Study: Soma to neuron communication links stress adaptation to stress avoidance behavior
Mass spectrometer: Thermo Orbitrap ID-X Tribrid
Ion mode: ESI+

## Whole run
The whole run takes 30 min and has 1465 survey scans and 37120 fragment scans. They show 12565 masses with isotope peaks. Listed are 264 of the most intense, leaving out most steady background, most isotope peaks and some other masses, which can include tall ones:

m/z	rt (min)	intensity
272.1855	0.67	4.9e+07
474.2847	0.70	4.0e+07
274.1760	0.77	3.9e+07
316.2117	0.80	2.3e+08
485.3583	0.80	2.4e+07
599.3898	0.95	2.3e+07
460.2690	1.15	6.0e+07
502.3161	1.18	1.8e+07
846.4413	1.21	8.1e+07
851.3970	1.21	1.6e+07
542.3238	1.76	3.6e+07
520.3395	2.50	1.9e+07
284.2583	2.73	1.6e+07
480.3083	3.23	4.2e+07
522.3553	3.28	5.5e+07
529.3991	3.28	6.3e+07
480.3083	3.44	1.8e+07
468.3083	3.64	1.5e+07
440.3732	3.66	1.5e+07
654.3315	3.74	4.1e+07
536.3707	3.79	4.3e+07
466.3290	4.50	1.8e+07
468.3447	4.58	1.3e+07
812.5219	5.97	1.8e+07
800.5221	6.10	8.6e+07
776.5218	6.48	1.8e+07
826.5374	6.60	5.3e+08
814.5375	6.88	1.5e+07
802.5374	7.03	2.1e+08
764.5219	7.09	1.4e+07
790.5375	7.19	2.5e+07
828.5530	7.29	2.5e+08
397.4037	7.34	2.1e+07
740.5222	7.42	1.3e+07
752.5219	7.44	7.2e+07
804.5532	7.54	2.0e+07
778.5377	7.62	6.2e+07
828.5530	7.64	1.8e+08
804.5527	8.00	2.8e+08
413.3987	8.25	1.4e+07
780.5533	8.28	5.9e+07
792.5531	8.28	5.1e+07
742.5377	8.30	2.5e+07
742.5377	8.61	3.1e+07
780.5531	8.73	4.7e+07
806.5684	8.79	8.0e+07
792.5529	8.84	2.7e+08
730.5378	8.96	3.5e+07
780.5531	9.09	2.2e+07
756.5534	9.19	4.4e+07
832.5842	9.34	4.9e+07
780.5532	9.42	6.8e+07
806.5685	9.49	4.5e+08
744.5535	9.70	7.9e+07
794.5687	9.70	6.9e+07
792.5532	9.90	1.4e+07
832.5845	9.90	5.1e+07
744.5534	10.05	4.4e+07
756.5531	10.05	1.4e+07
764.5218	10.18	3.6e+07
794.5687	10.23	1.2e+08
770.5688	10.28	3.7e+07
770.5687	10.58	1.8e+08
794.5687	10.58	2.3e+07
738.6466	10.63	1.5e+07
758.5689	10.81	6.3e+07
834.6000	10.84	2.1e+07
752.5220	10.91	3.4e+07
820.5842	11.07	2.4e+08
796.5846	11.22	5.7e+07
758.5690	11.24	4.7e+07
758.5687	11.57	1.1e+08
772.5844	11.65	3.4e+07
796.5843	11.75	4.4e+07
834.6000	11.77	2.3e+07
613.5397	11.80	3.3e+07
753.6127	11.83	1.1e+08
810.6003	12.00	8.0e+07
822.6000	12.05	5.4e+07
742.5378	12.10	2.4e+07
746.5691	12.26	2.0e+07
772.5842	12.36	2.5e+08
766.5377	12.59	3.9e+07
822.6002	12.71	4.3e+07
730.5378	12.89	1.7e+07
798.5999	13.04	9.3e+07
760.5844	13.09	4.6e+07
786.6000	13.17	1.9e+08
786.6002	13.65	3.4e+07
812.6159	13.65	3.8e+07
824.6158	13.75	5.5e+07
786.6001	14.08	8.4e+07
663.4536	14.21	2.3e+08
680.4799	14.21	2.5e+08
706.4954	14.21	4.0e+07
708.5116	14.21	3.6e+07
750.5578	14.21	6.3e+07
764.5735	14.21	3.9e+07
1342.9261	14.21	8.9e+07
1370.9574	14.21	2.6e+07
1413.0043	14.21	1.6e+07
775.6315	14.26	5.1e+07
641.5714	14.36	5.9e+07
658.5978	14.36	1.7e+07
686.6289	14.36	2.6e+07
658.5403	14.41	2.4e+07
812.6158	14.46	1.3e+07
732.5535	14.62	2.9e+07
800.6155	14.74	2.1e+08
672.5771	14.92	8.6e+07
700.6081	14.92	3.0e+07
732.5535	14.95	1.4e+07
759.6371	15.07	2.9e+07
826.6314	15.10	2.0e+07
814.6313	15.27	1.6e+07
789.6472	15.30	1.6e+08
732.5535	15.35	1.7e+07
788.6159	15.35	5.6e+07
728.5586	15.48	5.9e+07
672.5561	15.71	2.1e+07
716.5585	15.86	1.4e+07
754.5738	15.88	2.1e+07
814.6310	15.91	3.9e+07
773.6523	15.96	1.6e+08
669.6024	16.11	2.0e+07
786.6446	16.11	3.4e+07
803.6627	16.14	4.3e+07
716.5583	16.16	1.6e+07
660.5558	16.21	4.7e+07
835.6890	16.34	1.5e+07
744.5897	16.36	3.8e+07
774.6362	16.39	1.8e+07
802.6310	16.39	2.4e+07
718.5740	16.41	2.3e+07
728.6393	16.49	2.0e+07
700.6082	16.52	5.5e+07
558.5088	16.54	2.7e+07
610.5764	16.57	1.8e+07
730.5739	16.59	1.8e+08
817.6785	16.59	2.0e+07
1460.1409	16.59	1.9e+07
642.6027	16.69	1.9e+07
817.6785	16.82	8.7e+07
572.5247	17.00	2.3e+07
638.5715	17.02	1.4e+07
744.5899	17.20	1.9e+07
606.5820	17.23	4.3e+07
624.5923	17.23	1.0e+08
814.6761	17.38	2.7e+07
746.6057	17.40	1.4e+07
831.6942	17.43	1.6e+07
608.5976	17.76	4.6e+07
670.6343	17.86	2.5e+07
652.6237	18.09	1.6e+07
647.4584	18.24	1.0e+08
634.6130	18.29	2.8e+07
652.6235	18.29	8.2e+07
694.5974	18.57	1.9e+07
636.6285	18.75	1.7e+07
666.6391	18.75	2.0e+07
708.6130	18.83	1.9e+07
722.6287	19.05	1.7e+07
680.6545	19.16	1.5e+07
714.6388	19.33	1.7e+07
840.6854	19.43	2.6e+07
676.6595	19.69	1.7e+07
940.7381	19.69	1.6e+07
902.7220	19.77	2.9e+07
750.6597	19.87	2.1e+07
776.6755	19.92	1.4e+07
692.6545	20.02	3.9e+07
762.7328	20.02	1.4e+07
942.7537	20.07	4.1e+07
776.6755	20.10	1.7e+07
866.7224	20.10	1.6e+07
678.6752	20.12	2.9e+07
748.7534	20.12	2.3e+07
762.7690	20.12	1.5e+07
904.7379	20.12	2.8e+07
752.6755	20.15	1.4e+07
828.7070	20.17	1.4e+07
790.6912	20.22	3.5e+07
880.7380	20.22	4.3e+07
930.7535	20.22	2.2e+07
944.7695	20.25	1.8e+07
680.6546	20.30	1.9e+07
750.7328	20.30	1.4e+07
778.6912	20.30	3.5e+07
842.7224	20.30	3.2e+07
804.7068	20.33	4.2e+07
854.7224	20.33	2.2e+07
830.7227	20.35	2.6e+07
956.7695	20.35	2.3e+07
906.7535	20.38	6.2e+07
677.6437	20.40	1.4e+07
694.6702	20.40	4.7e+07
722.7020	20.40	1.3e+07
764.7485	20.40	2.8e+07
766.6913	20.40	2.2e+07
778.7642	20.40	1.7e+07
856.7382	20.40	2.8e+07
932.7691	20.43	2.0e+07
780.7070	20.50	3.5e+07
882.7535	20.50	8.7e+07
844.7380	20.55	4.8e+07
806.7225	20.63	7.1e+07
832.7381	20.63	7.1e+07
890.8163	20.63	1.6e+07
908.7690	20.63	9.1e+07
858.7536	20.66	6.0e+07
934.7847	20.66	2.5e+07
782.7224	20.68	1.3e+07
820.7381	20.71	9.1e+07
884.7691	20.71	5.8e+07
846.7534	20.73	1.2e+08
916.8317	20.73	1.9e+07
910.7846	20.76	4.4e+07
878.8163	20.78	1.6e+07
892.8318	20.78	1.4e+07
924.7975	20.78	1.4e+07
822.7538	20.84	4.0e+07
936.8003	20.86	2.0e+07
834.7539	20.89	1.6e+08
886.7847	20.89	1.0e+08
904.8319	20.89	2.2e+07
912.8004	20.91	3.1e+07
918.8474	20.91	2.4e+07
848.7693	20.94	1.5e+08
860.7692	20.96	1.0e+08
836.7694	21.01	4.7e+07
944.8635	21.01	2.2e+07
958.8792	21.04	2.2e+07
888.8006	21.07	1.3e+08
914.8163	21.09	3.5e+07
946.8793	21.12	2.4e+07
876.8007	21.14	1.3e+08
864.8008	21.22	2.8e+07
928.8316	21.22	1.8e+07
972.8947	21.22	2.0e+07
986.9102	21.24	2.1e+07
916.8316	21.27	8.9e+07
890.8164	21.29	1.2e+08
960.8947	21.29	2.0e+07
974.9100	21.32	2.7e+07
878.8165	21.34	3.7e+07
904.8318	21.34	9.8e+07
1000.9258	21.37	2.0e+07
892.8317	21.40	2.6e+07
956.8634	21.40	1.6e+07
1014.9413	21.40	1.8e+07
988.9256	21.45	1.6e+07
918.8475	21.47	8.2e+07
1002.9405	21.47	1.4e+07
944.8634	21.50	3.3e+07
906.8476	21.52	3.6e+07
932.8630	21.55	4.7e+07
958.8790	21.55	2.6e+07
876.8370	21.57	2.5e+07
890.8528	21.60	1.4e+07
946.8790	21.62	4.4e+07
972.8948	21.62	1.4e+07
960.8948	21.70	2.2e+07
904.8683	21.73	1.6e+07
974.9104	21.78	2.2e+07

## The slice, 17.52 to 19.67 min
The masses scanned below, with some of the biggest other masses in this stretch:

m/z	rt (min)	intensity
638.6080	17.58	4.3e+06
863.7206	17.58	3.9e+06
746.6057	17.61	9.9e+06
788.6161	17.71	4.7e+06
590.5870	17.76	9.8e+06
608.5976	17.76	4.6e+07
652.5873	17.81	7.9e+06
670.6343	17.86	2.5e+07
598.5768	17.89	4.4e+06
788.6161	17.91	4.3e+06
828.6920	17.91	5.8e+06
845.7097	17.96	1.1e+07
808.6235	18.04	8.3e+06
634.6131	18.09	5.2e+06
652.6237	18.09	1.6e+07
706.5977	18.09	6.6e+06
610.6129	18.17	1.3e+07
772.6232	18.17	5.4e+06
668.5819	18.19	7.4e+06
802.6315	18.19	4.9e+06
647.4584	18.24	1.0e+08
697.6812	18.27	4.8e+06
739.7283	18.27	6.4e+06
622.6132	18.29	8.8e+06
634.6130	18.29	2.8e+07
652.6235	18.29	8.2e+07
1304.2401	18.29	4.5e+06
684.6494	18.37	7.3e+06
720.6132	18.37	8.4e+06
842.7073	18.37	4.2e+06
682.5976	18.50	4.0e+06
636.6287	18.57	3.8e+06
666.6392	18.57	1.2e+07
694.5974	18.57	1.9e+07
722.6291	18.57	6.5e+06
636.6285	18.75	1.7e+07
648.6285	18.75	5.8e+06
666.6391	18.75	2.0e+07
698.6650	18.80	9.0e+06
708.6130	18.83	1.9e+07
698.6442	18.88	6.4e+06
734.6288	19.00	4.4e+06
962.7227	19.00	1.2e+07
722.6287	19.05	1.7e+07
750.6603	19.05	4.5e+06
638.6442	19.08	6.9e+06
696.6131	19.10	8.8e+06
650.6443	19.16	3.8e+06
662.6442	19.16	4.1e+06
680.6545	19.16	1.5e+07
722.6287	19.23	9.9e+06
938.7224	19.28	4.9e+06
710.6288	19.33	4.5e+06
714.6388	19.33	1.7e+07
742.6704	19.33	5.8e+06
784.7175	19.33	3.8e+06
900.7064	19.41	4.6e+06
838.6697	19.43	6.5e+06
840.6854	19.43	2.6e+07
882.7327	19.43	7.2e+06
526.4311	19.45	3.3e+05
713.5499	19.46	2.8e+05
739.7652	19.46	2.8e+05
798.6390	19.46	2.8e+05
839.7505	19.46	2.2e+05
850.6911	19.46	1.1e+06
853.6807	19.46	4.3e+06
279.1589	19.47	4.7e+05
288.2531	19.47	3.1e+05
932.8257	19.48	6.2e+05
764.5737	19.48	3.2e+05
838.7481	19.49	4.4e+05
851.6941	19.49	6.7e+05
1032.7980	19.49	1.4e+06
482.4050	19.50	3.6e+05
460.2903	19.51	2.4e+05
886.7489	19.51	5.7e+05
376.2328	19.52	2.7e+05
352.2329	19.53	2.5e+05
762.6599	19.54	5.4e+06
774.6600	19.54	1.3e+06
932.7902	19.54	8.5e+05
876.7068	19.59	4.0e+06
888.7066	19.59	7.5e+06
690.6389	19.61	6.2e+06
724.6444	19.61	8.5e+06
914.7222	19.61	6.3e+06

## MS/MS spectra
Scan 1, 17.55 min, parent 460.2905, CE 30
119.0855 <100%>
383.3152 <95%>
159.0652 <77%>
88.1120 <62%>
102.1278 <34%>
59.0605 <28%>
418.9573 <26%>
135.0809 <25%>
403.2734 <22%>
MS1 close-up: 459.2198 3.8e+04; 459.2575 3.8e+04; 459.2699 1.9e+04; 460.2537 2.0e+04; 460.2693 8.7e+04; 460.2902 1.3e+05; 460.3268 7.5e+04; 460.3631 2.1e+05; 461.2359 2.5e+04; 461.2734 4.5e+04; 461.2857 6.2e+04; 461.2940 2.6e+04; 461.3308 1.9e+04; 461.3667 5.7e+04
Ion formula probably C23H42NO8+. This spectrum alone may not be enough to confirm it. (p = 0.73) The spectrum may be mixed.
Fragment ions: 119.0855 C9H11+; 135.0809 C9H11O+; 159.0652 C7H11O4+

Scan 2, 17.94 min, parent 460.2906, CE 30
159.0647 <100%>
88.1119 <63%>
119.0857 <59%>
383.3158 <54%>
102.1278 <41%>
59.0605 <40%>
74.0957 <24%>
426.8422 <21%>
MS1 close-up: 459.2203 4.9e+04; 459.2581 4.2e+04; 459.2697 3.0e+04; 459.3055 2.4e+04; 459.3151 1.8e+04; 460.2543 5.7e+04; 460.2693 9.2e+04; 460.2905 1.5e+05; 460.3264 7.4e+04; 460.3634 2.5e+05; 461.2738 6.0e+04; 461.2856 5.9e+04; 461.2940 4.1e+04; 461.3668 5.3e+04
By mass alone: 159.0647 C7H11O4+, 119.0857 C9H11+, 102.1278 C6H16N+, 88.1119 C5H14N+, 59.0605 C2H7N2+. No confident formula. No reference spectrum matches. The spectrum may be mixed.

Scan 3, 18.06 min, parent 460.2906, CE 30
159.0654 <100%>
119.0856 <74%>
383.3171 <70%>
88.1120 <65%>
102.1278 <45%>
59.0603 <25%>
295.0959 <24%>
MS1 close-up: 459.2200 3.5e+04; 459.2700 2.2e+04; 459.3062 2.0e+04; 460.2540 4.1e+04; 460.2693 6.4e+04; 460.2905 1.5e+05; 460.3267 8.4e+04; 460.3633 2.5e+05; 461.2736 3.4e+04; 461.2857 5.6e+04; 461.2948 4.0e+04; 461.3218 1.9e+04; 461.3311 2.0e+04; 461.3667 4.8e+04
By mass alone: 119.0856 C9H11+, 102.1278 C6H16N+, 88.1120 C5H14N+, 59.0603 C2H7N2+. No confident formula. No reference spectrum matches. The spectrum may be mixed.

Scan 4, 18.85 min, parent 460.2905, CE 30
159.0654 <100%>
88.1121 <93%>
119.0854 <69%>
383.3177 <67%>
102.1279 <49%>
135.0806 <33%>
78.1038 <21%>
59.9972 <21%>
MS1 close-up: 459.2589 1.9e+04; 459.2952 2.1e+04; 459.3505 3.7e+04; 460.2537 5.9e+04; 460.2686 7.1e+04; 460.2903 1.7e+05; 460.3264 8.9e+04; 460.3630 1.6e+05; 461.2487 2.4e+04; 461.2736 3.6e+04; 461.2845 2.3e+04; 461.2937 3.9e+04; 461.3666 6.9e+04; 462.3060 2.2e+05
By mass alone: 119.0854 C9H11+, 102.1279 C6H16N+, 88.1121 C5H14N+. No confident formula. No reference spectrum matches. The spectrum may be mixed.

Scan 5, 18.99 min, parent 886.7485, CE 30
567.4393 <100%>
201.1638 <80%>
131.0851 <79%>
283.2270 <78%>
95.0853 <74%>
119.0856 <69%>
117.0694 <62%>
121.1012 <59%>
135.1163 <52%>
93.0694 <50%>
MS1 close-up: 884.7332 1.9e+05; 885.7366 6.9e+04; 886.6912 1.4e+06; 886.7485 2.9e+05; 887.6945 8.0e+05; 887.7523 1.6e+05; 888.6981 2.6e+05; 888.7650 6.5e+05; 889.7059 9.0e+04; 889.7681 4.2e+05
By mass alone: 135.1163 C10H15+, 131.0851 C10H11+, 121.1012 C9H13+, 119.0856 C9H11+, 117.0694 C9H9+, 95.0853 C7H11+, 93.0694 C7H9+. No confident formula. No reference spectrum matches. The spectrum may be mixed.

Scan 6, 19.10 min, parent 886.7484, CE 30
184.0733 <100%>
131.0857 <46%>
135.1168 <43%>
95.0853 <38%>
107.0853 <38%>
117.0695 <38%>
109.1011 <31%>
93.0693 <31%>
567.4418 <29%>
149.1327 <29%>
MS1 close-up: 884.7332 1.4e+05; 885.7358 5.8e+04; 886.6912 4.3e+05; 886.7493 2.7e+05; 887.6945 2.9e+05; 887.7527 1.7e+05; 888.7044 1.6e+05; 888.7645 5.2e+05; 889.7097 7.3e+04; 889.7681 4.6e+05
By mass alone: 135.1168 C10H15+, 131.0857 C10H11+, 117.0695 C9H9+, 109.1011 C8H13+, 107.0853 C8H11+, 95.0853 C7H11+, 93.0693 C7H9+. No confident formula. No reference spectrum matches. The spectrum may be mixed.

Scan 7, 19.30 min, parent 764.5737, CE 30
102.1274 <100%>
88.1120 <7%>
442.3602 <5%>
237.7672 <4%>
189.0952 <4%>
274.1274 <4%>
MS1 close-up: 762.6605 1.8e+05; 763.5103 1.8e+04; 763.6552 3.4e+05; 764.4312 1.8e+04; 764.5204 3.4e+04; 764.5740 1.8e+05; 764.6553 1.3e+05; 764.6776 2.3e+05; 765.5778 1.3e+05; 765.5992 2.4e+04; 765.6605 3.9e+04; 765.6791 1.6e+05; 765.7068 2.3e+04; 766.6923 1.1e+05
By mass alone: 102.1274 C6H16N+, 88.1120 C5H14N+. No confident formula. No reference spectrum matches. The spectrum may be mixed.

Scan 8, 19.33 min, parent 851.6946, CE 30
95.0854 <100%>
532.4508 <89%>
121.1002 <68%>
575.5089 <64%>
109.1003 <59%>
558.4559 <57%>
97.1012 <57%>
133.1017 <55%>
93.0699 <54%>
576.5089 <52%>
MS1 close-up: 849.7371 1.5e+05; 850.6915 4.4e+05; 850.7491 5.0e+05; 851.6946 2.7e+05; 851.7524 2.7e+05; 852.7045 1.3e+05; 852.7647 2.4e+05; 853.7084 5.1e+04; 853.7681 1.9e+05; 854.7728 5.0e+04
The ion is C54H92NO6+. (p = 0.95) Likely class: Glycerolipids. The selected precursor is its M+1 isotope peak. The spectrum may be mixed.

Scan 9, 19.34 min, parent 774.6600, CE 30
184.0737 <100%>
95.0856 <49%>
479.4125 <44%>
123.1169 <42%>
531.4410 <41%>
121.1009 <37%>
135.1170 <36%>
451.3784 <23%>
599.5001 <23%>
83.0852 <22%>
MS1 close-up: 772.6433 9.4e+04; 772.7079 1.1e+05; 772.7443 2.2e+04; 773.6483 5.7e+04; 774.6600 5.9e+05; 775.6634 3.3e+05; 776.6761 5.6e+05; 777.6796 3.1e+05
By mass alone: 123.1169 C9H15+, 121.1009 C9H13+, 95.0856 C7H11+, 83.0852 C6H11+. No confident formula. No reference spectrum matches.

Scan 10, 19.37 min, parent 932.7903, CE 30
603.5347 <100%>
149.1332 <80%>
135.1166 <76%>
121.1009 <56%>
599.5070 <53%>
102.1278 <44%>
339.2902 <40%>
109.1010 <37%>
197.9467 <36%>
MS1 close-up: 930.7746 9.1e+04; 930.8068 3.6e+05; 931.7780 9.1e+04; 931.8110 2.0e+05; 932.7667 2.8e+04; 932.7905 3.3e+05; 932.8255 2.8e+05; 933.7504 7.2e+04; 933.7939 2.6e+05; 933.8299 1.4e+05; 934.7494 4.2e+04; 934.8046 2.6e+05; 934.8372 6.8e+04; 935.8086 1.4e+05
Ion formula probably C57H106NO8+. (p = 0.74).
Fragment ions: 109.1010 C8H13+; 121.1009 C9H13+; 135.1166 C10H15+; 603.5347 C39H71O4+

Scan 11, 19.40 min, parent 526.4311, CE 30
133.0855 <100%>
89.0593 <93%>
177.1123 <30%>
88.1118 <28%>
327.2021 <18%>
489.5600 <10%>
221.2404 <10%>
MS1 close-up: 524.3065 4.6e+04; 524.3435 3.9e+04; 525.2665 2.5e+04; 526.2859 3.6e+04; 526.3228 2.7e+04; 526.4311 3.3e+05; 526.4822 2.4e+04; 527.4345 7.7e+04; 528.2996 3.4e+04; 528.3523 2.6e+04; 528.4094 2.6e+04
The ion is C27H60NO8+. (p = 0.99) Likely class: Organooxygen compounds.

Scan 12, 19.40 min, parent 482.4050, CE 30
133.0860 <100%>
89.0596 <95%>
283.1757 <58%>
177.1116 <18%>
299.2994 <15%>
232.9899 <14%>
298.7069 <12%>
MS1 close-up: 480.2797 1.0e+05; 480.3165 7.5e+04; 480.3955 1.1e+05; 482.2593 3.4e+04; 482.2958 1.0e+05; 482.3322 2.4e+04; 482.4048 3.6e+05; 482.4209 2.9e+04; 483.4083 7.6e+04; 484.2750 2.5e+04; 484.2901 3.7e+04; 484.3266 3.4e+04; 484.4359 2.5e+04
C25H56NO7+; most likely C25H52O7 as [M+NH4]+. No structure assigned. (p = 0.92). Likely class: Organooxygen compounds.
Possible structures for C25H52O7 [M+NH4]+ (probability): CCCCCCCCCCCCCOCCOCCOCCOCCOCCOCCO (28%); CCCCCCCCCCCC(C)OCCOCCOCCOCCOCCOCCO (in silico) (6%); something else (66%)

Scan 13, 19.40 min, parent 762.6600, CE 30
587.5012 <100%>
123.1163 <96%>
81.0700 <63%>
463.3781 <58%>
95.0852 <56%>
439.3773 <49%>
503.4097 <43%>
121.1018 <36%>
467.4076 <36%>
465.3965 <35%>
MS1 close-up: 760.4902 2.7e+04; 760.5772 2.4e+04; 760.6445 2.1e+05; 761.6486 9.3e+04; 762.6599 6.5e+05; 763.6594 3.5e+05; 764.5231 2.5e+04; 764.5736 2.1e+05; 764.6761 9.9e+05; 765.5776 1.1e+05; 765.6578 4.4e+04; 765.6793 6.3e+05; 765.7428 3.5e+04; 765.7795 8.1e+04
The ion is C47H88NO6+. (p = 0.99). Likely class: Glycerolipids.
Fragment ions: 81.0700 C6H9+; 95.0852 C7H11+; 121.1018 C9H13+; 123.1163 C9H15+; 439.3773 C27H51O4+; 463.3781 C29H51O4+; 467.4076 C29H55O4+; 503.4097 C32H55O4+; 587.5012 C38H67O4+

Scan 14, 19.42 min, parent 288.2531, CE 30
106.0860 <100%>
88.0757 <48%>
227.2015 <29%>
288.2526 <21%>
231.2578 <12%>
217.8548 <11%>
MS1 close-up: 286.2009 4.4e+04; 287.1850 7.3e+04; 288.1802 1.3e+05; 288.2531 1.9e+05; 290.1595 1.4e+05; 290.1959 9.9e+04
[M+H]+ of C16H33NO3: Lauryl diethanolamide, CCCCCCCCCCCC(=O)N(CCO)CCO, or an isomer much like it. (p = 0.98). Likely class: Fatty Acyls.
Fragment ions: 88.0757 C4H10NO+; 106.0860 C4H12NO2+; 288.2526 C16H34NO3+ (precursor)
Possible structures for C16H33NO3 [M+H]+ (probability): Lauryl diethanolamide, CCCCCCCCCCCC(=O)N(CCO)CCO (16%); something else (84%)

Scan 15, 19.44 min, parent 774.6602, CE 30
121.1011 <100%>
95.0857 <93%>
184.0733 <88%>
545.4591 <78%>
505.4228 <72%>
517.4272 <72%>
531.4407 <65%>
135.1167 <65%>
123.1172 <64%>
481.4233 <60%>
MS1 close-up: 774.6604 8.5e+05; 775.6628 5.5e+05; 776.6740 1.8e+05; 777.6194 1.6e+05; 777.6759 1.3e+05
By mass alone: 135.1167 C10H15+, 121.1011 C9H13+, 95.0857 C7H11+. No confident formula. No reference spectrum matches.

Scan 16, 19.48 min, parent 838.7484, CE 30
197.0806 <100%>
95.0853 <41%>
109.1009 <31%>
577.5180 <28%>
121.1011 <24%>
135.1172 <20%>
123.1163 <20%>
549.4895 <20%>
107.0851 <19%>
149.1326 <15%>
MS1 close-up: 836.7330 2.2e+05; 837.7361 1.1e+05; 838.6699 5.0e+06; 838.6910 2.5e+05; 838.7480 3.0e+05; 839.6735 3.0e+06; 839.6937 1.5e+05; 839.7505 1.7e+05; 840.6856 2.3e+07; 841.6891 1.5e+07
By mass alone: 149.1326 C11H17+, 123.1163 C9H15+, 121.1011 C9H13+, 109.1009 C8H13+, 107.0851 C8H11+, 95.0853 C7H11+. No confident formula. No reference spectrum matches. The spectrum may be mixed.

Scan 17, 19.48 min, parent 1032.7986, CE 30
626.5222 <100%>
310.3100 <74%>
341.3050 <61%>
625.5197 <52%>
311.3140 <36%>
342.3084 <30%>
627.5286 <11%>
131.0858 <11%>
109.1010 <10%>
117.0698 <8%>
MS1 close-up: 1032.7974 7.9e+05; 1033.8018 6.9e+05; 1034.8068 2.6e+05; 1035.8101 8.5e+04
The ion is C61H111NO9P+. (p = 0.97). Likely class: Glycerophospholipids.
Fragment ions: 109.1010 C8H13+; 117.0698 C9H9+; 131.0858 C10H11+; 310.3100 C20H40NO+; 341.3050 C21H41O3+

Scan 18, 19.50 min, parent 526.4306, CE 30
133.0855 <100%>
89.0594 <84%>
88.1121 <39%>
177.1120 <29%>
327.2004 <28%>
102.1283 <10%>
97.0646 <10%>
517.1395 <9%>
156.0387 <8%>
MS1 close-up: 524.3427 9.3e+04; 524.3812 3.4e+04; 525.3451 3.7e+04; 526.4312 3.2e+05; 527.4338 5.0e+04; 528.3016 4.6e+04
The ion is C27H60NO8+. (p = 0.99). Likely class: Organooxygen compounds.
Fragment ions: 97.0646 C6H9O+; 327.2004 C14H31O8+

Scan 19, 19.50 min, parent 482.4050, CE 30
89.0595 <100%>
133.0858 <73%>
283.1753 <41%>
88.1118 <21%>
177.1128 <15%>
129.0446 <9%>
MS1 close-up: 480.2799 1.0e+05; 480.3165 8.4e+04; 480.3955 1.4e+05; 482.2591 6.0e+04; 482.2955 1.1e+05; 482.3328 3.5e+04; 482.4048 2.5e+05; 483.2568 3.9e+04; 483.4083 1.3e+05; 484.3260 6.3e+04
The ion is C25H56NO7+. (p = 0.98). Likely class: Organooxygen compounds.
Fragment ions: 283.1753 C12H27O7+

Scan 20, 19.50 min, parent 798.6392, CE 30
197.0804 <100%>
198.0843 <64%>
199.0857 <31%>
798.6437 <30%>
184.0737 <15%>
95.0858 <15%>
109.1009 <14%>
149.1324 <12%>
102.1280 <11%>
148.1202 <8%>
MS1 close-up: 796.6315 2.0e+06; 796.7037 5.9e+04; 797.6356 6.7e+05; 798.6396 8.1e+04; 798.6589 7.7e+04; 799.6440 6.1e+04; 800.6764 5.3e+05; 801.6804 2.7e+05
By mass alone: 149.1324 C11H17+, 109.1009 C8H13+, 95.0858 C7H11+. No confident formula. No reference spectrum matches.

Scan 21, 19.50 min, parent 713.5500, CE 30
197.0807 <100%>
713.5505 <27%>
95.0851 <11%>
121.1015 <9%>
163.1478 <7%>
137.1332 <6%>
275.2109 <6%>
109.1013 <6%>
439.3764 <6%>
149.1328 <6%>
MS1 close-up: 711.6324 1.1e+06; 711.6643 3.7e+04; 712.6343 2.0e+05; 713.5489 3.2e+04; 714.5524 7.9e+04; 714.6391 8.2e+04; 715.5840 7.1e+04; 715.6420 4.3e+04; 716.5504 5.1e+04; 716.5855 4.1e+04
By mass alone: 163.1478 C12H19+, 109.1013 C8H13+, 95.0851 C7H11+. No confident formula. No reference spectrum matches.

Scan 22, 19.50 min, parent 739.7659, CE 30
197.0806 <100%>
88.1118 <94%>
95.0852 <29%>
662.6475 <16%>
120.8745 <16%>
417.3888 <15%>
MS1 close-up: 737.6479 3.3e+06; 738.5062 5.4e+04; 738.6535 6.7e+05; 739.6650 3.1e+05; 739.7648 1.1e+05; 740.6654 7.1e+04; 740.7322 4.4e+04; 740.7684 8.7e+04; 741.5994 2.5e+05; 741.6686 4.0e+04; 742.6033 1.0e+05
By mass alone: 95.0852 C7H11+, 88.1118 C5H14N+. No confident formula. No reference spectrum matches. The spectrum may be mixed.

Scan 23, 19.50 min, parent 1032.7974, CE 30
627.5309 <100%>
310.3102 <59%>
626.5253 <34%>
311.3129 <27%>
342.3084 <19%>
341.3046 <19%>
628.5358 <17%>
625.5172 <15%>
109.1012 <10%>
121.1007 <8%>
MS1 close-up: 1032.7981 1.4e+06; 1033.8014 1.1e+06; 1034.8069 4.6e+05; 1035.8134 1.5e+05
The ion is C61H111NO9P+. This scan alone may not settle the call.

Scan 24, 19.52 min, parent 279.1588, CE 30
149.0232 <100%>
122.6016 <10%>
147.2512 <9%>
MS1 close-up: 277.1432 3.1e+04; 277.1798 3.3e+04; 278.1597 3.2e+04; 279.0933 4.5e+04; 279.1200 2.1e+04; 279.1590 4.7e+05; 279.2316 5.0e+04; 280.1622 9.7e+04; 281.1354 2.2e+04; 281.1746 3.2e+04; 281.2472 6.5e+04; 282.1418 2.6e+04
The ion is C16H23O4+. (p = 0.97). Likely class: Benzene and substituted derivatives. This scan alone may not settle the call.
Fragment ions: 149.0232 C8H5O3+
Possible structures for C16H22O4 [M+H]+ (probability): Dibutyl phthalate, CCCCOC(=O)c1ccccc1C(=O)OCCCC (23%); Diisobutyl phthalate, CC(C)COC(=O)c1ccccc1C(=O)OCC(C)C (5%); Octyl hydrogen phthalate, CCCCCCCCOC(=O)c1ccccc1C(=O)O (4%); something else (68%)

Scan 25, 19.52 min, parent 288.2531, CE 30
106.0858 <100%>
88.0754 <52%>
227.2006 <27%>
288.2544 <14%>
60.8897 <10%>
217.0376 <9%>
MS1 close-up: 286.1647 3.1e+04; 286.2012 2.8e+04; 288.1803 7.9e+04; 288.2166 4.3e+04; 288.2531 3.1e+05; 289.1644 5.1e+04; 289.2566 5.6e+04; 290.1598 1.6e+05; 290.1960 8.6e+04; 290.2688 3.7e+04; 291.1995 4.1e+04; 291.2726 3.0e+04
[M+H]+ of C16H33NO3: Lauryl diethanolamide, CCCCCCCCCCCC(=O)N(CCO)CCO, or an isomer much like it. (p = 0.99). Likely class: Fatty Acyls.
Fragment ions: 88.0754 C4H10NO+; 106.0858 C4H12NO2+; 227.2006 C14H27O2+ (C2H7NO lost); 288.2544 C16H34NO3+ (precursor)
Possible structures for C16H33NO3 [M+H]+ (probability): Lauryl diethanolamide, CCCCCCCCCCCC(=O)N(CCO)CCO (16%); something else (84%)

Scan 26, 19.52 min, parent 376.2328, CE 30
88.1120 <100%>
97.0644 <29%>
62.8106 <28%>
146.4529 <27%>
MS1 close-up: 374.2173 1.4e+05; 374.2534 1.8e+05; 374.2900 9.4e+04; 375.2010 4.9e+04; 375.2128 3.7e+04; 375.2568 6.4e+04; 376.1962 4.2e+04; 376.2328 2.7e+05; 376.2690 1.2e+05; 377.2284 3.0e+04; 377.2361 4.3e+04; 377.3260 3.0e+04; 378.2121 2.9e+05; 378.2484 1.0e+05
Ion formula probably C18H34NO7+. This scan alone may not settle the call. (p = 0.84).
Fragment ions: 88.1120 C5H14N+; 97.0644 C6H9O+

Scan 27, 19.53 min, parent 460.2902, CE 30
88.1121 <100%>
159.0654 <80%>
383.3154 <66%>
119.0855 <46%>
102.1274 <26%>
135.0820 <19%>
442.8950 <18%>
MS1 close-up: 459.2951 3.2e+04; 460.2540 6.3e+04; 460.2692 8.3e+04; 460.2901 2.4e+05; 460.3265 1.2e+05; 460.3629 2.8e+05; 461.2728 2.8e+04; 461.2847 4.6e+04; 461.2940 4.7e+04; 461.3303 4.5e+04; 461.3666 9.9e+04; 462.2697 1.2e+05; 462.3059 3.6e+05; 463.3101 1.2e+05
By mass alone: 119.0855 C9H11+, 102.1274 C6H16N+, 88.1121 C5H14N+. No confident formula. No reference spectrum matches. The spectrum may be mixed.

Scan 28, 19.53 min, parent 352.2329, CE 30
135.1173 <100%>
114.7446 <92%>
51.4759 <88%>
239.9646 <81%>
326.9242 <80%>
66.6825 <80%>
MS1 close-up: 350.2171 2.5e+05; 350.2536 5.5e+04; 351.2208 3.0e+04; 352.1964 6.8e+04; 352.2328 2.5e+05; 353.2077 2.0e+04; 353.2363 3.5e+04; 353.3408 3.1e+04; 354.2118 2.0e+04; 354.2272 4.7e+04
Ion formula probably C16H34NO7+. Another ion of the same compound would help confirm this. Some main peaks are unassigned, so the spectrum may be mixed.

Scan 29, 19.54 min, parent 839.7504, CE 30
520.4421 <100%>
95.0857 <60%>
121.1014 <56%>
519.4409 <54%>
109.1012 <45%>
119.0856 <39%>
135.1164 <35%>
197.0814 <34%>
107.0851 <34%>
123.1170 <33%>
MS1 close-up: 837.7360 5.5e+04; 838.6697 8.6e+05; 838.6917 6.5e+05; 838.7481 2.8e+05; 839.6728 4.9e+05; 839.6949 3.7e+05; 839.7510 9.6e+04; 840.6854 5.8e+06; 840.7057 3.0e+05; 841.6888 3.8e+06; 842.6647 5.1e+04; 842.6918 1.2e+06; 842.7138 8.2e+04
By mass alone: 135.1164 C10H15+, 123.1170 C9H15+, 119.0856 C9H11+, 109.1012 C8H13+, 107.0851 C8H11+, 95.0857 C7H11+. No confident formula. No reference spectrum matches. The spectrum may be mixed.

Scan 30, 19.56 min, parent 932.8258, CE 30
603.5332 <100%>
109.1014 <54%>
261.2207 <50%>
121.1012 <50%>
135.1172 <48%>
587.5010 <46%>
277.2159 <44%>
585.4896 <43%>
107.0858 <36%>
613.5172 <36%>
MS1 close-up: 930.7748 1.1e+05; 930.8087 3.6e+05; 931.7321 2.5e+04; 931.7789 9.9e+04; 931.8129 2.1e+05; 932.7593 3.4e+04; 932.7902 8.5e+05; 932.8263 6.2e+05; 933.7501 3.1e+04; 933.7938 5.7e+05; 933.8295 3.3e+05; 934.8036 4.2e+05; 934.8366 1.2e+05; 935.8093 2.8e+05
By mass alone: 121.1012 C9H13+, 109.1014 C8H13+. No confident formula. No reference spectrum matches. The spectrum may be mixed.

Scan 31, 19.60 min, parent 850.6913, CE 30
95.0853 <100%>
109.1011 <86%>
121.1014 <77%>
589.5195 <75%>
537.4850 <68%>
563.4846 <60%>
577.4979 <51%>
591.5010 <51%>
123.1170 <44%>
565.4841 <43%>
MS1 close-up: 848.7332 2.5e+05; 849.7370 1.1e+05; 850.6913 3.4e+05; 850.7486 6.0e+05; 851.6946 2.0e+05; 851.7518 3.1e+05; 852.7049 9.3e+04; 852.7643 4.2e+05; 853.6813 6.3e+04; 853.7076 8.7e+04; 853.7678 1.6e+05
Ion formula probably C54H92NO6+. (p = 0.81) The spectrum may be mixed.
Fragment ions: 95.0853 C7H11+; 109.1011 C8H13+; 121.1014 C9H13+; 123.1170 C9H15+; 537.4850 C34H65O4+; 565.4841 C38H63NO2+•; 577.4979 C40H65O2+; 589.5195 C41H67NO+•; 591.5010 C40H65NO2+•

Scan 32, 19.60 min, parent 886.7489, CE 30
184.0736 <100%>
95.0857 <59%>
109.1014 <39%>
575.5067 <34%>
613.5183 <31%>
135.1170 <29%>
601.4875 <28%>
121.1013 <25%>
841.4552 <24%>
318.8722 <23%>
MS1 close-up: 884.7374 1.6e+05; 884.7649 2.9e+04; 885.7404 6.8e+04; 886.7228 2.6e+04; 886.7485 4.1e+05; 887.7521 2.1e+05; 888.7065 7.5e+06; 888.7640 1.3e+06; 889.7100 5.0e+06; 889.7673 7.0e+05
By mass alone: 121.1013 C9H13+, 109.1014 C8H13+, 95.0857 C7H11+. No confident formula. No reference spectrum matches.

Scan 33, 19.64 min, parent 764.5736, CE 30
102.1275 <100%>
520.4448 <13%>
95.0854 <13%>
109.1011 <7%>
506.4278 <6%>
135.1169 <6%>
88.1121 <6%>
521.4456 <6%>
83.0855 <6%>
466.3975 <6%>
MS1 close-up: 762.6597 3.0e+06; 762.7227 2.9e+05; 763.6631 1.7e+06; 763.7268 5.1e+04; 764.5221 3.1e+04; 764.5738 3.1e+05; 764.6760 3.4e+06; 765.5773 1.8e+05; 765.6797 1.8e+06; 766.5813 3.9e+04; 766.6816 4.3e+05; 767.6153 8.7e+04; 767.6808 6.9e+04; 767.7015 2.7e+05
By mass alone: 135.1169 C10H15+, 109.1011 C8H13+, 102.1275 C6H16N+, 95.0854 C7H11+, 88.1121 C5H14N+, 83.0855 C6H11+. No confident formula. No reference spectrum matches. The spectrum may be mixed.

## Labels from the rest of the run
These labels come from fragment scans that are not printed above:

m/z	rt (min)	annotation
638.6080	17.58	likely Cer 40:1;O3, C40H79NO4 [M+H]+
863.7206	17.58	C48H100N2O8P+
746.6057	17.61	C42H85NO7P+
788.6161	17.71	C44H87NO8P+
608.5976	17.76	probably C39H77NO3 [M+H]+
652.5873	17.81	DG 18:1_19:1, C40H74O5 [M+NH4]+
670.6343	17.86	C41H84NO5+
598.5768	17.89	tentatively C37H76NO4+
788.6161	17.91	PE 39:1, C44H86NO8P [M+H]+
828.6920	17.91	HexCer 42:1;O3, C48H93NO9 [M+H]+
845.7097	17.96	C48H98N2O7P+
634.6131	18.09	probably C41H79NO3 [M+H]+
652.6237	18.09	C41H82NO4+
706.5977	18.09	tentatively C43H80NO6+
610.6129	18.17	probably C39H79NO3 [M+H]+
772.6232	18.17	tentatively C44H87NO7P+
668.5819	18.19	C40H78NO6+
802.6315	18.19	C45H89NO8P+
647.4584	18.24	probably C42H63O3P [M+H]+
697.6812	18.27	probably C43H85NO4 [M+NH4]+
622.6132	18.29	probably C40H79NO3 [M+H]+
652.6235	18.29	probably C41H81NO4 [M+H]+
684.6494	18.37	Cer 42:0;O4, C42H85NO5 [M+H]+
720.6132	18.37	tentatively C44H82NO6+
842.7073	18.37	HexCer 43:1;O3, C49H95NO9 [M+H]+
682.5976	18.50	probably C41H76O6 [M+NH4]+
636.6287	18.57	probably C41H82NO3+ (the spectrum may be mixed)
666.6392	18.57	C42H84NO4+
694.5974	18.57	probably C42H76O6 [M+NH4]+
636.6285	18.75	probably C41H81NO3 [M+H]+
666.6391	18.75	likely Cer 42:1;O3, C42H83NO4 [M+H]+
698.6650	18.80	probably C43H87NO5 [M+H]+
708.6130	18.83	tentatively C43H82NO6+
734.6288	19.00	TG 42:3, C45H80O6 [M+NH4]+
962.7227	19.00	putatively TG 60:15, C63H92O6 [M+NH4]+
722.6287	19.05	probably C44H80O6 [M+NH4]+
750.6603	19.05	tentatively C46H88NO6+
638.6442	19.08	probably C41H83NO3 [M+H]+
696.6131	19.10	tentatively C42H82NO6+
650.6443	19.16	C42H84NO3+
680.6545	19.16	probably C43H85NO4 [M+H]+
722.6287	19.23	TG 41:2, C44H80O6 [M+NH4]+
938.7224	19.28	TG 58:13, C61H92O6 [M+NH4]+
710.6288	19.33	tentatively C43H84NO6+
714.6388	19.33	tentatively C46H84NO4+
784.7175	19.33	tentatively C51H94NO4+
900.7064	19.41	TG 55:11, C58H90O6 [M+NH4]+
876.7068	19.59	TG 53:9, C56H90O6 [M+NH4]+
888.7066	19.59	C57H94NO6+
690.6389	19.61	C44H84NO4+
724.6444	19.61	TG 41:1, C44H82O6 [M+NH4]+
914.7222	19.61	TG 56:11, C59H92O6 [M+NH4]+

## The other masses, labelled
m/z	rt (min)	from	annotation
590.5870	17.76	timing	probably [M+H-H2O]+ of the molecule that gives 608.5976 (C39H77NO3)
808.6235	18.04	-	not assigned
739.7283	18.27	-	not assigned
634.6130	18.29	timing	probably [M+H-H2O]+ of the molecule that gives 652.6235 (C41H81NO4)
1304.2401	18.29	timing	probably [2M+H]+ of the molecule that gives 652.6235 (C41H81NO4)
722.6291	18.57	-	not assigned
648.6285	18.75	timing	probably [M+H-H2O]+ of the molecule that gives 666.6391 (likely Cer 42:1;O3)
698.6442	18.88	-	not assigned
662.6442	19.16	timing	probably [M+H-H2O]+ of the molecule that gives 680.6545 (C43H85NO4)
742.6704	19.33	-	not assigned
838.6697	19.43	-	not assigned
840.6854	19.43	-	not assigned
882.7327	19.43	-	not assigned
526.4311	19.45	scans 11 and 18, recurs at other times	C27H60NO8+ (perhaps background, or a peak's tail)
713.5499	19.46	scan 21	not assigned
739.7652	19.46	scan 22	not assigned
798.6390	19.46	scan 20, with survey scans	probably an isotope peak of 795.6281
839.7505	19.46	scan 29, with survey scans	probably an isotope peak of 838.7481
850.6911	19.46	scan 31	tentatively C54H92NO6+ (the spectrum may be mixed)
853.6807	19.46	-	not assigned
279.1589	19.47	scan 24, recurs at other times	probably C16H23O4+ (perhaps background, or a peak's tail)
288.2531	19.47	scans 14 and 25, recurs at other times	Lauryl diethanolamide or an isomer, C16H33NO3 [M+H]+, usually a lab contaminant (perhaps background, or a peak's tail)
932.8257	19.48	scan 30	not assigned
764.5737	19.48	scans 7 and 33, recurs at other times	not assigned (perhaps background, or a peak's tail)
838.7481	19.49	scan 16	not assigned
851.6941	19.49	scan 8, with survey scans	probably an isotope peak of 850.6911
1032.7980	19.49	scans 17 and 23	C61H111NO9P+
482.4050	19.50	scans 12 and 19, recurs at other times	probably C25H52O7 [M+NH4]+ (perhaps background, or a peak's tail)
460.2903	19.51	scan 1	tentatively C23H42NO8+ (the spectrum may be mixed)
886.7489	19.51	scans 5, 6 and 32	not assigned
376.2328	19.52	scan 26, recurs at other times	tentatively C18H34NO7+ (perhaps background, or a peak's tail)
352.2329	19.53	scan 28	tentatively C16H34NO7+ (the spectrum may be mixed)
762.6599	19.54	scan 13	C47H88NO6+
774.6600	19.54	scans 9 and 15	not assigned
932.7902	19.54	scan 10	tentatively C57H106NO8+

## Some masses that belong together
- At 17.76 min, 2 masses probably come from one molecule, C39H77NO3: 608.5976 [M+H]+ and 590.5870 [M+H-H2O]+.
- At 18.29 min, 3 masses probably come from one molecule, C41H81NO4: 652.6235 [M+H]+, 634.6130 [M+H-H2O]+ and 1304.2401 [2M+H]+.
- At 18.75 min, 2 masses probably come from one molecule, likely Cer 42:1;O3 (C42H83NO4): 666.6391 [M+H]+ and 648.6285 [M+H-H2O]+.
- At 19.16 min, 2 masses probably come from one molecule, C43H85NO4: 680.6545 [M+H]+ and 662.6442 [M+H-H2O]+.